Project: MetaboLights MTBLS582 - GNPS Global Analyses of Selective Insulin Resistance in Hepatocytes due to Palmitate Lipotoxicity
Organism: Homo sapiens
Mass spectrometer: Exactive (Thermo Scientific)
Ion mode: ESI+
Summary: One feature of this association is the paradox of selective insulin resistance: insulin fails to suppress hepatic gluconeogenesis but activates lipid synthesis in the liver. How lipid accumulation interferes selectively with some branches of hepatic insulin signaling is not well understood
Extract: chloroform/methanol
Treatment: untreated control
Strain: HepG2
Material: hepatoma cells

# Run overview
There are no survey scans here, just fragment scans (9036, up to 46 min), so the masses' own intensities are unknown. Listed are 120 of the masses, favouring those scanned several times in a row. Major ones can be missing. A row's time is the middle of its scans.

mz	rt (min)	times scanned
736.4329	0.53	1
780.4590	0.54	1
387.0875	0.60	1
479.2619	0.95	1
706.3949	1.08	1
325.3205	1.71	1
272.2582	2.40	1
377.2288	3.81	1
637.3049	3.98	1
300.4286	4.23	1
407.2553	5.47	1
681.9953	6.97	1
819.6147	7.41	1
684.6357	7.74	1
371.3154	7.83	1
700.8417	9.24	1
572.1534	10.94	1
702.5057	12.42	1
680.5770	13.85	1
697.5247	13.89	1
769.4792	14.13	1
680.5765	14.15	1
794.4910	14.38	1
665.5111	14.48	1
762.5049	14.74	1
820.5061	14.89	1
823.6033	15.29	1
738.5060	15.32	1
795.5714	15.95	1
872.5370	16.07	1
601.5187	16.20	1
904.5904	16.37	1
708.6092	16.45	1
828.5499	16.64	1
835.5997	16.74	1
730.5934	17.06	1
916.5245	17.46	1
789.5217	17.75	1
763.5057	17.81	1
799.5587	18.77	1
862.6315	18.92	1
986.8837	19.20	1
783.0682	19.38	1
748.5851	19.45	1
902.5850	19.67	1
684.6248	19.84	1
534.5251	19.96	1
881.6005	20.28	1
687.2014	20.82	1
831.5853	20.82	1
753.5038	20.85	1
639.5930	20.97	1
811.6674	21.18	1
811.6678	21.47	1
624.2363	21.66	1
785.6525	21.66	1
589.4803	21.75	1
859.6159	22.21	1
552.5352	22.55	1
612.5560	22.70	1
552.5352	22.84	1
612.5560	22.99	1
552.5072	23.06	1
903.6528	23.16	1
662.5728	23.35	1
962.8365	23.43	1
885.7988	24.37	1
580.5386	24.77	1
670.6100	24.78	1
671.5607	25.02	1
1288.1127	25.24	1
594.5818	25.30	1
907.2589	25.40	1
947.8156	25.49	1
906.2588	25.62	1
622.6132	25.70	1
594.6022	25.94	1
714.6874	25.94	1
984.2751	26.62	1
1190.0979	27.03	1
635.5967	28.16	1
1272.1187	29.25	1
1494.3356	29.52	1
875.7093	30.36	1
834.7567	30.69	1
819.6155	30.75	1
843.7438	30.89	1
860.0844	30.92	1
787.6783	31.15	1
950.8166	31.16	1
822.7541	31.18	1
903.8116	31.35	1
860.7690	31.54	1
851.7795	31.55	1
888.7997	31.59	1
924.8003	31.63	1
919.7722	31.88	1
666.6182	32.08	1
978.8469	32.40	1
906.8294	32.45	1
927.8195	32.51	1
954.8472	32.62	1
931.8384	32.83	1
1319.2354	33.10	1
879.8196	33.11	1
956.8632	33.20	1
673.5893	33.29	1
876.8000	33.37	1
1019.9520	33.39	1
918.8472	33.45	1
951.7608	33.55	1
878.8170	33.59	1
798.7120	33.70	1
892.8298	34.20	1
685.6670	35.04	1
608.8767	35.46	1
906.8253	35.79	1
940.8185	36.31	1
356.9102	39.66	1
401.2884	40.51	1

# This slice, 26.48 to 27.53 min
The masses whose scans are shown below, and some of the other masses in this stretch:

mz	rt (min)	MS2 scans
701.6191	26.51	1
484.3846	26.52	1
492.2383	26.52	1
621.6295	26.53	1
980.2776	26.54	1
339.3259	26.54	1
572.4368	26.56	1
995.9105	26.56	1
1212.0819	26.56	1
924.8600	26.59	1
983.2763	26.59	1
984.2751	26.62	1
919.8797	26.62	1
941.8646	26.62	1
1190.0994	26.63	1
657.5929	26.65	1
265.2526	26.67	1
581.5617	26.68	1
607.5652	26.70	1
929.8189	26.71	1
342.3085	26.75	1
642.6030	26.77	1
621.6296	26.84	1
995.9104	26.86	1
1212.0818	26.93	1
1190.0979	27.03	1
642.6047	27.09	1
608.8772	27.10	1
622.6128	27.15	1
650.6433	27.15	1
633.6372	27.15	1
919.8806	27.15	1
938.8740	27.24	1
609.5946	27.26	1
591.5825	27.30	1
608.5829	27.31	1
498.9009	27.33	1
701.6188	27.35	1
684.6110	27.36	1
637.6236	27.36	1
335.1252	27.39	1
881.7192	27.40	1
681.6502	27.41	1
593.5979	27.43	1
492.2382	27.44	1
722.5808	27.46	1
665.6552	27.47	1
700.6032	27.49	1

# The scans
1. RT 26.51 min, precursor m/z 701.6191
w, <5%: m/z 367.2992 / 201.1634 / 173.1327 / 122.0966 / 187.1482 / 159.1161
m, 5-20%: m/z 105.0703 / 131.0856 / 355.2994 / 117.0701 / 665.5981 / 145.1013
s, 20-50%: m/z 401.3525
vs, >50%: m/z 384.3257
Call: Best ion formula, uncertain: C44H81N2O4+. Likely class: Fatty Acyls.
Assigned peaks:
  105.0703: C8H9+
  117.0701: C9H9+
  131.0856: C10H11+
  145.1013: C11H13+
Candidates for C44H80N2O4 [M+H]+, with the chance of each:
  CCCCCCC(O)CCCCCCCCCCC(=O)NCc1cccc(CNC(=O)CCCCCCCCCCC(O)CCCCCC)c1: 0.42
  something else: 0.58

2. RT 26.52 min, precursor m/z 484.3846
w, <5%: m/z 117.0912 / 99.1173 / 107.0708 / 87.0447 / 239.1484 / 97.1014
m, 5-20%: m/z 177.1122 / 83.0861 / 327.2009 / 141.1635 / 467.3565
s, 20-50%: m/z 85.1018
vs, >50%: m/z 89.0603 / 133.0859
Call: Tentatively CCCCCCCCCCOCCOCCOCCOCCOCCOCCOCCO or a related isomer (C24H50O8, [M+NH4]+). Likely class: Organooxygen compounds.
Assigned peaks:
  83.0861: C6H11+
  85.1018: C6H13+
  89.0603: C4H9O2+
  117.0912: C6H13O2+
  133.0859: C6H13O3+
  141.1635: C10H21+
  177.1122: C8H17O4+

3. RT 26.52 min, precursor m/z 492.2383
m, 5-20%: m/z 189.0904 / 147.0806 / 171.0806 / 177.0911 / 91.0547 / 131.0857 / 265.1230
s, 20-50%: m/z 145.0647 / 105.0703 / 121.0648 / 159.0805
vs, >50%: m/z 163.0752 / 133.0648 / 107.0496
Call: C29H34NO6+; most likely C29H30O6 as [M+NH4]+. No structure assigned. Likely class: Benzene and substituted derivatives.
Assigned peaks:
  91.0547: C7H7+
  105.0703: C8H9+
  107.0496: C7H7O+
  121.0648: C8H9O+
  131.0857: C10H11+
  133.0648: C9H9O+
  145.0647: C10H9O+
  147.0806: C10H11O+
  159.0805: C11H11O+
  163.0752: C10H11O2+
  171.0806: C12H11O+
  177.0911: C11H13O2+
  265.1230: C18H17O2+
Candidates for C29H30O6 [M+NH4]+, with the chance of each:
  c1ccc(OCC2CO2)c(Cc2cccc(Cc3ccccc3OCC3CO3)c2OCC2CO2)c1: 0.09
  CC(c1ccc(OCC2CO2)cc1)(c1ccc(OCC2CO2)cc1)c1ccc(OCC2CO2)cc1: 0.06
  c1cc(OCC2CO2)ccc1Cc1ccc(Cc2ccc(OCC3CO3)cc2)c(OCC2CO2)c1: 0.04
  something else: 0.81

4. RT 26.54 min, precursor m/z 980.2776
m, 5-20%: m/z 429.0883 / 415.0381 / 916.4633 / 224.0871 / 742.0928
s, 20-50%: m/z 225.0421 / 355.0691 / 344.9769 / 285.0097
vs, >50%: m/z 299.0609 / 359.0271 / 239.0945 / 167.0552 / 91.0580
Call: Likely siloxane background ion.

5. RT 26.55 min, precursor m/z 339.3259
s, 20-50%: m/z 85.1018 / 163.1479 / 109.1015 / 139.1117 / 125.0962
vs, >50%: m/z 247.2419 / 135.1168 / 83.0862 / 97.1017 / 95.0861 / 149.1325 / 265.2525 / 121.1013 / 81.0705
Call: Composition C22H43O2+; not identified further.
Assigned peaks:
  81.0705: C6H9+
  83.0862: C6H11+
  85.1018: C6H13+
  95.0861: C7H11+
  97.1017: C7H13+
  109.1015: C8H13+
  121.1013: C9H13+
  125.0962: C8H13O+
  135.1168: C10H15+
  139.1117: C9H15O+
  149.1325: C11H17+
  163.1479: C12H19+

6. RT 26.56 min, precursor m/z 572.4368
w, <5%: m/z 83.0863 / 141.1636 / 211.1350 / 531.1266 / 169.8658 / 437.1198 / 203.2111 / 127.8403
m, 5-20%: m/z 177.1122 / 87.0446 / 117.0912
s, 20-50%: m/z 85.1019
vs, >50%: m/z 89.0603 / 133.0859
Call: Tentatively CCCCCCCCCCOCCOCCOCCOCCOCCOCCOCCOCCOCCO or a related isomer (C28H58O10, [M+NH4]+).
Assigned peaks:
  83.0863: C6H11+
  85.1019: C6H13+
  87.0446: C4H7O2+
  89.0603: C4H9O2+
  117.0912: C6H13O2+
  133.0859: C6H13O3+
  177.1122: C8H17O4+
Candidates for C28H58O10 [M+NH4]+, with the chance of each:
  CCCCCCCCCCOCCOCCOCCOCCOCCOCCOCCOCCOCCO: 0.32
  CC(C)CCCCCCCOCCOCCOCCOCCOCCOCCOCCOCCOCCO: 0.04
  something else: 0.64

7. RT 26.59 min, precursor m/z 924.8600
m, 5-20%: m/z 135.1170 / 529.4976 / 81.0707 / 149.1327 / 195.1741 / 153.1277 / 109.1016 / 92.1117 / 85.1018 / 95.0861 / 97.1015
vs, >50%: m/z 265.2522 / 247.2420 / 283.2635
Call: Fragments with one fitting formula: 153.1277 C10H17O+, 149.1327 C11H17+, 135.1170 C10H15+, 109.1016 C8H13+, 97.1015 C7H13+, 95.0861 C7H11+, 85.1018 C6H13+.

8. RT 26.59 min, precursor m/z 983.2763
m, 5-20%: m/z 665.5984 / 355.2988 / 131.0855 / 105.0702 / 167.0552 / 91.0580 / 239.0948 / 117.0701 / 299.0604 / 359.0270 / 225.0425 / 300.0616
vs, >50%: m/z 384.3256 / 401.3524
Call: Fragments with one fitting formula: 131.0855 C10H11+, 117.0701 C9H9+, 105.0702 C8H9+.

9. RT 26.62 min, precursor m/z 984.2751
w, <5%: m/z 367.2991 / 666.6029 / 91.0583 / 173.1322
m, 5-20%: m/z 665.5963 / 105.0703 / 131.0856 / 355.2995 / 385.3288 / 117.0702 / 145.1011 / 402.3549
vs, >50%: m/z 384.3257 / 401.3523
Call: Fragments with one fitting formula: 131.0856 C10H11+, 117.0702 C9H9+, 105.0703 C8H9+.

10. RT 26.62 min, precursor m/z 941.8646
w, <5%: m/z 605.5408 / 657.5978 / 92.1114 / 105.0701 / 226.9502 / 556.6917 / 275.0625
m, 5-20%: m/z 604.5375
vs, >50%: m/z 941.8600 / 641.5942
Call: Best ion formula, uncertain: C58H114N2NaO5+. Another ion of the same compound would help confirm this.

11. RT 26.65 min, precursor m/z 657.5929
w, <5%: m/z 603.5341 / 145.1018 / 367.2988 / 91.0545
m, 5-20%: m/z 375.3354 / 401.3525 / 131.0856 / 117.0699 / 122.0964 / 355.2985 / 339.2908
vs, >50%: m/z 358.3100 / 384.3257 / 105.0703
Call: Best ion formula, uncertain: C42H77N2O3+.

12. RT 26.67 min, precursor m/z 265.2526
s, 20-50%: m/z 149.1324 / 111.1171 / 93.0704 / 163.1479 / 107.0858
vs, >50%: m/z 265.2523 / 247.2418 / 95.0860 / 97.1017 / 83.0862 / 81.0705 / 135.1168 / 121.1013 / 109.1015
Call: Composition C18H33O+; not identified further. Likely class: Fatty Acyls.
Assigned peaks:
  81.0705: C6H9+
  83.0862: C6H11+
  93.0704: C7H9+
  95.0860: C7H11+
  97.1017: C7H13+
  107.0858: C8H11+
  109.1015: C8H13+
  111.1171: C8H15+
  121.1013: C9H13+
  135.1168: C10H15+
  149.1324: C11H17+
  163.1479: C12H19+
  265.2523: C18H33O+ (precursor)

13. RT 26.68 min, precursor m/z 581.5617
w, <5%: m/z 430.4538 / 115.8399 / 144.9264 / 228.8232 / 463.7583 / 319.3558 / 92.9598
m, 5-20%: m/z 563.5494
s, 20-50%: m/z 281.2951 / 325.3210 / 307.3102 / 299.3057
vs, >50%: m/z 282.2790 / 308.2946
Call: C36H73N2O3+; most likely C36H72N2O3 as [M+H]+. No structure assigned.

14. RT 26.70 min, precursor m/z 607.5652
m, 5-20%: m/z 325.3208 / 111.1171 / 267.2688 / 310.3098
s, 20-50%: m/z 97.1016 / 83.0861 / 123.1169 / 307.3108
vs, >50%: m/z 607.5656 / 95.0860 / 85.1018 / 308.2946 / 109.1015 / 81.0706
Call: Best ion formula, uncertain: C39H75O4+.
Assigned peaks:
  81.0706: C6H9+
  83.0861: C6H11+
  85.1018: C6H13+
  95.0860: C7H11+
  97.1016: C7H13+
  109.1015: C8H13+
  111.1171: C8H15+
  123.1169: C9H15+
  267.2688: C18H35O+
  607.5656: C39H75O4+ (precursor)

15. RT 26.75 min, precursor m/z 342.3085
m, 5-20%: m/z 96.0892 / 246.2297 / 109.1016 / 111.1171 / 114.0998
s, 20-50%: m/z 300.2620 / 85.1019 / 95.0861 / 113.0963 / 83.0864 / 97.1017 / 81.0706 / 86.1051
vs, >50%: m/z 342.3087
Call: Mass differences fit C3H6 to 300.2620. Fragments with one fitting formula: 113.0963 C7H13O+, 111.1171 C8H15+, 109.1016 C8H13+, 97.1017 C7H13+, 95.0861 C7H11+, 85.1019 C6H13+, 83.0864 C6H11+, 81.0706 C6H9+.

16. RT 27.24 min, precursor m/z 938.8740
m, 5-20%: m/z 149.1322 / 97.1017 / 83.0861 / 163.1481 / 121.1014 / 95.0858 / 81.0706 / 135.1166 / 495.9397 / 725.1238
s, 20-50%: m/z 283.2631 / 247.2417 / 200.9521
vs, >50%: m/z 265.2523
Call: Fragments with one fitting formula: 121.1014 C9H13+, 97.1017 C7H13+, 95.0858 C7H11+, 83.0861 C6H11+, 81.0706 C6H9+.

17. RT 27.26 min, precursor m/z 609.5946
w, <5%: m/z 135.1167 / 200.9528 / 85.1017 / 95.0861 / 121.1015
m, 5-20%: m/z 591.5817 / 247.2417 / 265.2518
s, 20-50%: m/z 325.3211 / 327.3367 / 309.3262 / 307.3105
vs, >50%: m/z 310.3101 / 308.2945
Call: Composition C38H77N2O3+; not identified further.

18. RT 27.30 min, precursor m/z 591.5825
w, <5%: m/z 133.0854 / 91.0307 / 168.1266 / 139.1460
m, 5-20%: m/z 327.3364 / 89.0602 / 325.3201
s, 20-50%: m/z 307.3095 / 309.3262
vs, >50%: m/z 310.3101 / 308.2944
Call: C38H75N2O2+; most likely C38H74N2O2 as [M+H]+. No structure assigned.

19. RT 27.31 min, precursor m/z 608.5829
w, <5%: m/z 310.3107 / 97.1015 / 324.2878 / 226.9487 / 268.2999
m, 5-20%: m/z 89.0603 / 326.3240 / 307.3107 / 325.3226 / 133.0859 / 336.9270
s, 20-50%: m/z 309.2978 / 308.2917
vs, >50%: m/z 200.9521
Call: Best ion formula, uncertain: C38H75N2O3+. The selected precursor is its M+1 isotope peak.

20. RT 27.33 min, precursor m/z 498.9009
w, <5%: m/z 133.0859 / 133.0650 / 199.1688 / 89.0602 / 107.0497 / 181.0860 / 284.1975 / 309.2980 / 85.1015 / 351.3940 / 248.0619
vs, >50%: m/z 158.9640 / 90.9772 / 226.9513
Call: Likely salt cluster ion.

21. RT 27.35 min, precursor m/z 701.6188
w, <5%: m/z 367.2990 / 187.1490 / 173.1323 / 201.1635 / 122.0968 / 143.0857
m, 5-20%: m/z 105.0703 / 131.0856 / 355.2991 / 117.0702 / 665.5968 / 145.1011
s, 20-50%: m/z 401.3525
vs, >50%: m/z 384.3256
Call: Best ion formula, uncertain: C44H81N2O4+.
Assigned peaks:
  105.0703: C8H9+
  117.0702: C9H9+
  131.0856: C10H11+
  145.1011: C11H13+
Candidates for C44H80N2O4 [M+H]+, with the chance of each:
  CCCCCCC(O)CCCCCCCCCCC(=O)NCc1cccc(CNC(=O)CCCCCCCCCCC(O)CCCCCC)c1: 0.42
  something else: 0.58

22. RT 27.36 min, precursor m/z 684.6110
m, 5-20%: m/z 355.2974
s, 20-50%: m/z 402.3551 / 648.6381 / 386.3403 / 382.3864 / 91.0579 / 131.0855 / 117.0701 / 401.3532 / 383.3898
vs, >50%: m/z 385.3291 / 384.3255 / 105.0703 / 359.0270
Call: Mass differences fit HCl to 648.6381. Fragments with one fitting formula: 117.0701 C9H9+, 105.0703 C8H9+.

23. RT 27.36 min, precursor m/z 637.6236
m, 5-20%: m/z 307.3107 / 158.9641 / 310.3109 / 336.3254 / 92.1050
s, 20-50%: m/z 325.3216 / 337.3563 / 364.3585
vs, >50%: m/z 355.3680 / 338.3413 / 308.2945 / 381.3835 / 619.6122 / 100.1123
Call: C40H81N2O3+; most likely C40H80N2O3 as [M+H]+. No structure assigned.

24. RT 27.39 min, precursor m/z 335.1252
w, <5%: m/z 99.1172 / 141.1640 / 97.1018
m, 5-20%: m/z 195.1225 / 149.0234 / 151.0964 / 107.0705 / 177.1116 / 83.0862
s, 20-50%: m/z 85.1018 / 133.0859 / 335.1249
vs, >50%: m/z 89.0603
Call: C19H20NaO4+; most likely C19H20O4 as [M+Na]+. No structure assigned. Another ion of the same compound would help confirm this.
Assigned peaks:
  83.0862: C6H11+
  85.1018: C6H13+
  107.0705: C4H11O3+
  149.0234: C8H5O3+
  335.1249: C19H20NaO4+ (precursor)

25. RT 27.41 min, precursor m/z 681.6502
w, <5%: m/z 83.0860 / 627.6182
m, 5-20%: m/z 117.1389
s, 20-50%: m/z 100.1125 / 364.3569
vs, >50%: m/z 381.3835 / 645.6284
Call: Composition C42H85N2O4+; not identified further.

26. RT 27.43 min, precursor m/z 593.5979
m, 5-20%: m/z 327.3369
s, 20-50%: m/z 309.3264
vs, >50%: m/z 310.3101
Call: Composition C38H77N2O2+; not identified further.

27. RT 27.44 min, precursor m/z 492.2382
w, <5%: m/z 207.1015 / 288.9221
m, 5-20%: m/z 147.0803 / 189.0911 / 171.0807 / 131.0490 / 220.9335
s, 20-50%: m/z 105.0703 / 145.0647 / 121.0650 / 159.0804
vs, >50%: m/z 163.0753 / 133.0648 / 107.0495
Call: C29H34NO6+; most likely C29H30O6 as [M+NH4]+. No structure assigned. Likely class: Benzene and substituted derivatives.
Assigned peaks:
  105.0703: C8H9+
  107.0495: C7H7O+
  121.0650: C8H9O+
  131.0490: C9H7O+
  133.0648: C9H9O+
  145.0647: C10H9O+
  147.0803: C10H11O+
  159.0804: C11H11O+
  163.0753: C10H11O2+
  171.0807: C12H11O+
  189.0911: C12H13O2+
  207.1015: C12H15O3+
Candidates for C29H30O6 [M+NH4]+, with the chance of each:
  c1ccc(OCC2CO2)c(Cc2cccc(Cc3ccccc3OCC3CO3)c2OCC2CO2)c1: 0.09
  CC(c1ccc(OCC2CO2)cc1)(c1ccc(OCC2CO2)cc1)c1ccc(OCC2CO2)cc1: 0.06
  c1cc(OCC2CO2)ccc1Cc1ccc(Cc2ccc(OCC3CO3)cc2)c(OCC2CO2)c1: 0.04
  something else: 0.81

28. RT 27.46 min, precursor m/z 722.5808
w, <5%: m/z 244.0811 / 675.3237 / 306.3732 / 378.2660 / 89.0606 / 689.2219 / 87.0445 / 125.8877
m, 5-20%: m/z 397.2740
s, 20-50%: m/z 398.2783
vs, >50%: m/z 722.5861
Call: Fragments with one fitting formula: 89.0606 C4H9O2+, 87.0445 C4H7O2+.

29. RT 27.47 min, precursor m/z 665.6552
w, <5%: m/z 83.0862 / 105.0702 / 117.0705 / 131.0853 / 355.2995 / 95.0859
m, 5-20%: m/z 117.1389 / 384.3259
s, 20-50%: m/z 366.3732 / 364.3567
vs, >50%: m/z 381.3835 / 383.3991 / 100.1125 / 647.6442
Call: C42H85N2O3+; most likely C42H84N2O3 as [M+H]+. No structure assigned.

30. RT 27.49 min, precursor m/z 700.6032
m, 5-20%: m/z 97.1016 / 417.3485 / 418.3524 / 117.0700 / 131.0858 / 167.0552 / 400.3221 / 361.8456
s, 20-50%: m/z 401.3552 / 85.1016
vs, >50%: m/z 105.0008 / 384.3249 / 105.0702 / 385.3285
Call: Fragments with one fitting formula: 131.0858 C10H11+, 117.0700 C9H9+, 105.0702 C8H9+, 97.1016 C7H13+, 85.1016 C6H13+.

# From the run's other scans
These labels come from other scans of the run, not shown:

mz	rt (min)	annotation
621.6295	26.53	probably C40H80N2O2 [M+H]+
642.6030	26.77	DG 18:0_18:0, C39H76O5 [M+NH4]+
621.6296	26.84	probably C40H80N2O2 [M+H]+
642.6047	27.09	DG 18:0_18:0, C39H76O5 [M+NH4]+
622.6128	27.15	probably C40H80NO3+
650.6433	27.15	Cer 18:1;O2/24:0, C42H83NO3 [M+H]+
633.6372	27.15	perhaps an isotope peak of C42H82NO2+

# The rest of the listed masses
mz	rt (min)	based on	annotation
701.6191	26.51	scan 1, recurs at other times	tentatively C44H81N2O4+ (perhaps background, or a peak's tail)
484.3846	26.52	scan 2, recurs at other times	tentatively CCCCCCCCCCOCCOCCOCCOCCOCCOCCOCCO or an isomer, C24H50O8 [M+NH4]+, usually a lab contaminant (perhaps background, or a peak's tail)
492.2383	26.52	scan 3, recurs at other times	probably C29H30O6 [M+NH4]+ (perhaps background, or a peak's tail)
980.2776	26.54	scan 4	probably a siloxane background ion
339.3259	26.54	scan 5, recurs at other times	C22H43O2+ (perhaps background, or a peak's tail)
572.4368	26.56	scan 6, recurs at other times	tentatively CCCCCCCCCCOCCOCCOCCOCCOCCOCCOCCOCCOCCO or an isomer, C28H58O10 [M+NH4]+, usually a lab contaminant (perhaps background, or a peak's tail)
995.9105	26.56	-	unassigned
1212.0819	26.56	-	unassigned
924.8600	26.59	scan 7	unassigned
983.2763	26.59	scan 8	unassigned
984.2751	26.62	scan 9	unassigned
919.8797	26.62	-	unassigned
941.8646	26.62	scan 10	tentatively C58H114N2NaO5+
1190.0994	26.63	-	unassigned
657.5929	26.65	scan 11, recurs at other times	tentatively C42H77N2O3+ (perhaps background, or a peak's tail)
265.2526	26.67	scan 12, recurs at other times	C18H33O+ (perhaps background, or a peak's tail)
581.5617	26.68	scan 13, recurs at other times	probably C36H72N2O3 [M+H]+ (perhaps background, or a peak's tail)
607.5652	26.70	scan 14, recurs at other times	tentatively C39H75O4+ (perhaps background, or a peak's tail)
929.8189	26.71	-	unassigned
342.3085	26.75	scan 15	unassigned
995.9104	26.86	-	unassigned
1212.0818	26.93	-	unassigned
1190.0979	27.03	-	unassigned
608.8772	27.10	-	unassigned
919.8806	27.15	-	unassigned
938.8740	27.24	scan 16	unassigned
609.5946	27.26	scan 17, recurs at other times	probably C38H77N2O3+ (perhaps background, or a peak's tail)
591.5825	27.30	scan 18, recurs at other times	probably C38H74N2O2 [M+H]+ (perhaps background, or a peak's tail)
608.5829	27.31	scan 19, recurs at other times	perhaps an isotope peak of C38H75N2O3+ (perhaps background, or a peak's tail)
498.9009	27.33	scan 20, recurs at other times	probably a salt cluster ion (perhaps background, or a peak's tail)
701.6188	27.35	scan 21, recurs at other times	tentatively C44H81N2O4+ (perhaps background, or a peak's tail)
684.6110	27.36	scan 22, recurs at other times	unassigned (perhaps background, or a peak's tail)
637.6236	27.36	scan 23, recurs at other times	probably C40H80N2O3 [M+H]+ (perhaps background, or a peak's tail)
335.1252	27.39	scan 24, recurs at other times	probably C19H20O4 [M+Na]+ (perhaps background, or a peak's tail)
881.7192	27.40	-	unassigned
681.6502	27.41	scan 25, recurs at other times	probably C42H85N2O4+ (perhaps background, or a peak's tail)
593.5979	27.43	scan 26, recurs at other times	probably C38H77N2O2+ (perhaps background, or a peak's tail)
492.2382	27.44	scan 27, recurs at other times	probably C29H30O6 [M+NH4]+ (perhaps background, or a peak's tail)
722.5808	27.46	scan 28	unassigned
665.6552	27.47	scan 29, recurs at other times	probably C42H84N2O3 [M+H]+ (perhaps background, or a peak's tail)
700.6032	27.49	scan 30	unassigned